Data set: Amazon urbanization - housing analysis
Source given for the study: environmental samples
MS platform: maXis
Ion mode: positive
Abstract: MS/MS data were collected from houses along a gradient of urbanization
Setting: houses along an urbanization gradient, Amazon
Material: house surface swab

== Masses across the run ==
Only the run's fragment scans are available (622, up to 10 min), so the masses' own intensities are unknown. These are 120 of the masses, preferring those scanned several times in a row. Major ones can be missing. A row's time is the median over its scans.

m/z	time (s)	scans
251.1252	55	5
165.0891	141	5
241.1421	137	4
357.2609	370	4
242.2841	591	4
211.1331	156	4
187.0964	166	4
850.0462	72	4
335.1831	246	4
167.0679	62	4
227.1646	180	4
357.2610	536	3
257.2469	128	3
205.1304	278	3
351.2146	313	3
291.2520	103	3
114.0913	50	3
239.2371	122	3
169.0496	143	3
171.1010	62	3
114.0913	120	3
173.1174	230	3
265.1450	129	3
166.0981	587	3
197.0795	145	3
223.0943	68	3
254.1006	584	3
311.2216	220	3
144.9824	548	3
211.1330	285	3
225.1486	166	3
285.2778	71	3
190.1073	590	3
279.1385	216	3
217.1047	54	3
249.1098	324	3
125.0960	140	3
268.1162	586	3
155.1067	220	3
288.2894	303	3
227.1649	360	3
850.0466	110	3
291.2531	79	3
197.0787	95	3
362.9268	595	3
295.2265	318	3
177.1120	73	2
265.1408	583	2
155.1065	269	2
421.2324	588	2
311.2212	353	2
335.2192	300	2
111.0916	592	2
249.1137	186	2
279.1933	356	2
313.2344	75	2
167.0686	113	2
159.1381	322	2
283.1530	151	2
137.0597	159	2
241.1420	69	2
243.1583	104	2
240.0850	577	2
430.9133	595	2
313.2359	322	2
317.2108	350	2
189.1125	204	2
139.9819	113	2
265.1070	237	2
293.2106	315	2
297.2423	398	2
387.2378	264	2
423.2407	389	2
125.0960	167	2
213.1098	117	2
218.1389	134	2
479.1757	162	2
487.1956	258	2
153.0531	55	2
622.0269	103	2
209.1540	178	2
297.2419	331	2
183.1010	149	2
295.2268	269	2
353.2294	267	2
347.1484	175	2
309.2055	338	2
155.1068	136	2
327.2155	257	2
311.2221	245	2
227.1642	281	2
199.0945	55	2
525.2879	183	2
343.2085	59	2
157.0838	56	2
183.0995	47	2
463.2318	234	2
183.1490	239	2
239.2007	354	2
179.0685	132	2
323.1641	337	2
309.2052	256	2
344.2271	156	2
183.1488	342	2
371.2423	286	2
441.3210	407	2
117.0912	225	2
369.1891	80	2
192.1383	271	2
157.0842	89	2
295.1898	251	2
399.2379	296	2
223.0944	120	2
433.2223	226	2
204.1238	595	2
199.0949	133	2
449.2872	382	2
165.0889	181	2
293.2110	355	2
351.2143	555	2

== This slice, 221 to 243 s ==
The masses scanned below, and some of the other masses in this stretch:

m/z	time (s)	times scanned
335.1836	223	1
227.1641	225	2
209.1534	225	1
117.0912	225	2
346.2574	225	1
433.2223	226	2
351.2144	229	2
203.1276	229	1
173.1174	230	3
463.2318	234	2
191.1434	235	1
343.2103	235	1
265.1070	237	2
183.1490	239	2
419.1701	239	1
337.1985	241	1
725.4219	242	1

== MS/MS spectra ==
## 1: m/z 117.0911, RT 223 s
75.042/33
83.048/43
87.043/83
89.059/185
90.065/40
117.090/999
Composition C6H13O2+; not identified further.
Chance of each structure for C6H12O2 [M+H]+:
ethyl butanoate, CCCC(=O)OCC (0.14)
Ethyl isobutyrate, CCOC(=O)C(C)C (0.11)
Butyl acetate, CCCCOC(C)=O (0.06)
none of these (0.69)

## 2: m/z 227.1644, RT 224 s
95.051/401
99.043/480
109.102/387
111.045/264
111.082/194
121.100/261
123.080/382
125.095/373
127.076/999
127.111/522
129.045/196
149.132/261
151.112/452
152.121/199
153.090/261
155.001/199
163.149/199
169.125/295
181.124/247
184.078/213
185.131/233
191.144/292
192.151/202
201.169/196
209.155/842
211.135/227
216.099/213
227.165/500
Mass differences fit 2 H2O to 191.144, CH2O2 + H2O to 163.149. Likely formula C13H22O3 ([M+H]+, ion C13H23O3+).

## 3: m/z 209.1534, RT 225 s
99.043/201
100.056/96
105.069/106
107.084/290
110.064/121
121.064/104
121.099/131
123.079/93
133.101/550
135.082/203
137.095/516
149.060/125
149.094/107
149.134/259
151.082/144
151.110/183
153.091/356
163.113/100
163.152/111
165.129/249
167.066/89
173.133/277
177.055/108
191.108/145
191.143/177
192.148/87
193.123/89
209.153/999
Comes out with scan 2, and the two masses fit one molecule, C13H22O3, as [M+H]+ there and [M+H-H2O]+ here. The ion is then C13H21O2+.

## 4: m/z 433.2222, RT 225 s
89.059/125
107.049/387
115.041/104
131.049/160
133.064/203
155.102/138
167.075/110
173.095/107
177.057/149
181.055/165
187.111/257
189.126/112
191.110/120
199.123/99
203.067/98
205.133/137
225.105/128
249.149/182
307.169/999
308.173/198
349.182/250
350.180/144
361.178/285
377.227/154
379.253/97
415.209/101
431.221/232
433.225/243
Mass differences fit H2O to 415.209. Ion formula probably C24H33O7+.

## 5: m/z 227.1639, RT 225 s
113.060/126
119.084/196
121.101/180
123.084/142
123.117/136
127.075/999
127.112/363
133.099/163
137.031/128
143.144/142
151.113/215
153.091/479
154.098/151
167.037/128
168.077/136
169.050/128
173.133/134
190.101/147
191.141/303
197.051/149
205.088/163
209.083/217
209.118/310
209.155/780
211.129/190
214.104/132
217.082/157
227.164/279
Ion formula probably C13H23O3+.

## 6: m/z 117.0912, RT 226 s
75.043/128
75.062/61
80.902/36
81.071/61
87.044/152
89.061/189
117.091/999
Likely formula C6H12O2 ([M+H]+, ion C6H13O2+). Class: Fatty Acyls.
Chance of each structure for C6H12O2 [M+H]+:
hexanoate, CCCCCC(=O)O (0.37)
4-Methylvaleric acid, CC(C)CCC(=O)O (0.07)
2-Methylvaleric Acid, CCCC(C)C(=O)O (0.04)
2,2-dimethylbutyric acid, CCC(C)(C)C(=O)O (0.03)
2-ethylbutyric acid, CCC(CC)C(=O)O (0.03)
none of these (0.46)

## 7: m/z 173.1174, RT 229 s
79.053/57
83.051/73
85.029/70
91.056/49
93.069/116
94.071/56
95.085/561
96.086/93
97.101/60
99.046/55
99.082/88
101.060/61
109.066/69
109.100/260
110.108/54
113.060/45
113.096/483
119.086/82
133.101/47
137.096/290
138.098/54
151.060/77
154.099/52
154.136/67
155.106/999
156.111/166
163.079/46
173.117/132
Mass differences fit H2O to 155.106, 2 H2O to 137.096, C2H4O2 to 113.096, CH2O2 + H2O to 109.100. Peaks explained: 155.106 C9H15O2+, 113.096 C7H13O+, 95.085 C7H11+. Likely formula C9H16O3 ([M+H]+, ion C9H17O3+).

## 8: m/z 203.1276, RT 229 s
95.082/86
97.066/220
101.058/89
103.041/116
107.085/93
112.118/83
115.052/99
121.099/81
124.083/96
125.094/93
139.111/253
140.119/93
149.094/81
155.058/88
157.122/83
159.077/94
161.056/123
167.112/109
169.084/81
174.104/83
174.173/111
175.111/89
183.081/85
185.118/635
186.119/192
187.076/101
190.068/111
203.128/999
Mass differences fit CH2O2 to 157.122, CH2O2 + H2O to 139.111. Composition C10H19O4+; not identified further.

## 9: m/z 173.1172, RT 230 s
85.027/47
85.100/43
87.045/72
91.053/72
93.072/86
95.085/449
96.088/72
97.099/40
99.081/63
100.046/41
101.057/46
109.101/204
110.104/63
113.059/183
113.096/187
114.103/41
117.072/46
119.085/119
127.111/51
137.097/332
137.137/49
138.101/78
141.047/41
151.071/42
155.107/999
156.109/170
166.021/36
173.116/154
Likely formula C9H16O3 ([M+H]+, ion C9H17O3+).
Chance of each structure for C9H16O3 [M+H]+:
4-oxononanoic acid, CCCCCC(=O)CCC(=O)O (0.20)
6-(2-hydroxybutyl)oxan-2-one, CCC(O)CC1CCCC(=O)O1 (0.06)
none of these (0.74)

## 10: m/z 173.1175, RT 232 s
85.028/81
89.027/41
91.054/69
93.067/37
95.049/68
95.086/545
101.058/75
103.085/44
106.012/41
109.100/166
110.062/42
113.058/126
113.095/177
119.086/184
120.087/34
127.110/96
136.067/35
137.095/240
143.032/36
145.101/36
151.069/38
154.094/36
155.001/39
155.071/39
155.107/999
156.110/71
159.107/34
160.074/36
Likely formula C9H16O3 ([M+H]+, ion C9H17O3+).
Chance of each structure for C9H16O3 [M+H]+:
4-oxononanoic acid, CCCCCC(=O)CCC(=O)O (0.19)
6-(2-hydroxybutyl)oxan-2-one, CCC(O)CC1CCCC(=O)O1 (0.06)
none of these (0.75)

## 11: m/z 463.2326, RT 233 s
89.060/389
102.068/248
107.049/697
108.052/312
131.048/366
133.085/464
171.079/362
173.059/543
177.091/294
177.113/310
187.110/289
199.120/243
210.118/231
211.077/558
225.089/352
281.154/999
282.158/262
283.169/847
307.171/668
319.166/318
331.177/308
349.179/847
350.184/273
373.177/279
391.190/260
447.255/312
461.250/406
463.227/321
Mass differences fit C6H12O6 to 283.169. [M+H]+ of C25H34O8; probably OCC1OC(OC(CCCCc2ccc(O)cc2)CCc2ccc(O)cc2)C(O)C(O)C1O or a near isomer.

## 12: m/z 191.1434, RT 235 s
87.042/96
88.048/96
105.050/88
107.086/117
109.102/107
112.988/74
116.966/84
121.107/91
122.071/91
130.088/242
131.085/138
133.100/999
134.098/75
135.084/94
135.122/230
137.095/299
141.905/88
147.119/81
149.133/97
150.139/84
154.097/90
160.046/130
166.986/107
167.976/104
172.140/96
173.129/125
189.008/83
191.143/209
Peaks explained: 137.095 C9H13O+, 133.100 C10H13+. Composition C13H19O+; not identified further.
Chance of each structure for C13H18O [M+H]+:
Megastigmatrienone, C=CC=CC1C(C)=CC(=O)CC1(C)C (0.13)
4-(2,4,4-trimethylcyclohexa-1,5-dien-1-yl)but-3-en-2-one, CC(=O)C=CC1=C(C)CC(C)(C)C=C1 (0.05)
none of these (0.82)

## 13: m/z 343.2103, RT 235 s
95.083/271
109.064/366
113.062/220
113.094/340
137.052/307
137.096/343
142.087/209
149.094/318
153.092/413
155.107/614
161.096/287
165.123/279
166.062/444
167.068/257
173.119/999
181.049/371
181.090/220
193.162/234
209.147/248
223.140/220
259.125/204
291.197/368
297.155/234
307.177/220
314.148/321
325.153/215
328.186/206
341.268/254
Ion formula probably C18H31O6+.

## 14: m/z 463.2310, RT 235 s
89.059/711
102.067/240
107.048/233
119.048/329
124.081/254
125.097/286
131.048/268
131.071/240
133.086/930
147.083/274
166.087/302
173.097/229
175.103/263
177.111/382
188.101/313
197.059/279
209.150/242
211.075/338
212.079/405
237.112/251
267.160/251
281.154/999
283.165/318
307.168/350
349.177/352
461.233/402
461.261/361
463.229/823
Mass differences fit C6H12O6 to 283.165. Composition C25H35O8+; not identified further. A better scan would help confirm this.

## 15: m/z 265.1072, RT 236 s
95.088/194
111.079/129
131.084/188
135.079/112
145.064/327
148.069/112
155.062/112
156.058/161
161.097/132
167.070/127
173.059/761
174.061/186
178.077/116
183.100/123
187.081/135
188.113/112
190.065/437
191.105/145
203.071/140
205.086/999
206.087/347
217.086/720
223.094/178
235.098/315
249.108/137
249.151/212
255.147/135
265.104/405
Mass differences fit C2H4O2 to 205.086, C2H2O3 to 191.105. Fragments: 205.086 C12H13O3+, 173.059 C11H9O2+. Ion formula probably C14H17O5+.

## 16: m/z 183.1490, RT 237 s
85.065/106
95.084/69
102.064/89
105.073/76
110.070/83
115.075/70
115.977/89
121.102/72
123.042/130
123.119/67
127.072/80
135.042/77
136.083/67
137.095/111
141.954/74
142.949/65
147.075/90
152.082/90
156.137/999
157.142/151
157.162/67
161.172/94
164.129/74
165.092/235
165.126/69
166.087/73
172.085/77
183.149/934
Mass differences fit HCN to 156.137. Ion formula probably C10H19N2O+. A better scan would help confirm this.

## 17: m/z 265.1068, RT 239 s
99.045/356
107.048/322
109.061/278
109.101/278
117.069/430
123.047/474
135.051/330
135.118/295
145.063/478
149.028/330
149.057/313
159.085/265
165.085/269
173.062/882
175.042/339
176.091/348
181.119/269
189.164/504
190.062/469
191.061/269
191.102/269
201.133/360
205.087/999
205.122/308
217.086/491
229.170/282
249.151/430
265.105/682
Ion formula probably C14H17O5+.

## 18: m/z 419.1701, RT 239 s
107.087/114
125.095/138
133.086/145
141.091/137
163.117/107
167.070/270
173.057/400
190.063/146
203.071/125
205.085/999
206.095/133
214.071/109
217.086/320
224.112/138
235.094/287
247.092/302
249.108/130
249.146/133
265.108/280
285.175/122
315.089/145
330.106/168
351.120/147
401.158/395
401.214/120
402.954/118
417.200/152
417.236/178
Mass differences fit H2O to 401.158. Peaks explained: 401.158 C22H25O7+, 351.120 C21H19O5+, 265.108 C14H17O5+, 217.086 C13H13O3+, 205.085 C12H13O3+, 167.070 C9H11O3+. Tentatively syringaresinol, COc1cc(C2OCC3C(c4cc(OC)c(O)c(OC)c4)OCC23)cc(OC)c1O (C22H26O8, [M+H]+).

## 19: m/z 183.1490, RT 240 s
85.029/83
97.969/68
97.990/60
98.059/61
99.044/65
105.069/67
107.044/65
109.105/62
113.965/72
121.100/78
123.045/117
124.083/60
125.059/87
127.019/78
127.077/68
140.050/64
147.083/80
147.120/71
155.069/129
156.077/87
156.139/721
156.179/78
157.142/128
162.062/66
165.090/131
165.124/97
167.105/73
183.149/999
Mass differences fit HCN to 156.139. Ion formula probably C10H19N2O+. A better scan would help confirm this.

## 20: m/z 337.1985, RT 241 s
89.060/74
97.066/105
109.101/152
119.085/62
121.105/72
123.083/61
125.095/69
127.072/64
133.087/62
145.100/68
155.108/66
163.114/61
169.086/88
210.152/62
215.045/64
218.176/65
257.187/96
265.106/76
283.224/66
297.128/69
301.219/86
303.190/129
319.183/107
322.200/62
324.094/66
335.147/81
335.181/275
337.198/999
Ion formula probably C17H30NaO5+. This spectrum alone may not be enough to confirm it.

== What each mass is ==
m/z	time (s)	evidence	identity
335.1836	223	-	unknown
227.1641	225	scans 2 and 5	probably C13H22O3 [M+H]+
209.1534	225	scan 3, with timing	probably [M+H-H2O]+ of the molecule that gives 227.1641 (C13H22O3)
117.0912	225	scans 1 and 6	probably C6H12O2 [M+H]+
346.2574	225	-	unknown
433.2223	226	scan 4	tentatively C24H33O7+
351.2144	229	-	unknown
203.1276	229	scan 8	probably C10H19O4+
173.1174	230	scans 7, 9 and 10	probably C9H16O3 [M+H]+
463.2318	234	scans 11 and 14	likely OCC1OC(OC(CCCCc2ccc(O)cc2)CCc2ccc(O)cc2)C(O)C(O)C1O or an isomer, C25H34O8 [M+H]+
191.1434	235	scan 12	C13H19O+
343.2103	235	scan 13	tentatively C18H31O6+
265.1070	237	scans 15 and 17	tentatively C14H17O5+
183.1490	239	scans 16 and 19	tentatively C10H19N2O+
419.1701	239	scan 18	tentatively syringaresinol, C22H26O8 [M+H]+
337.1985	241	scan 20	tentatively C17H30NaO5+
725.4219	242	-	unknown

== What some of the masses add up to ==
- At 225 s, 2 masses probably come from one molecule, C13H22O3: 227.1641 [M+H]+ and 209.1534 [M+H-H2O]+.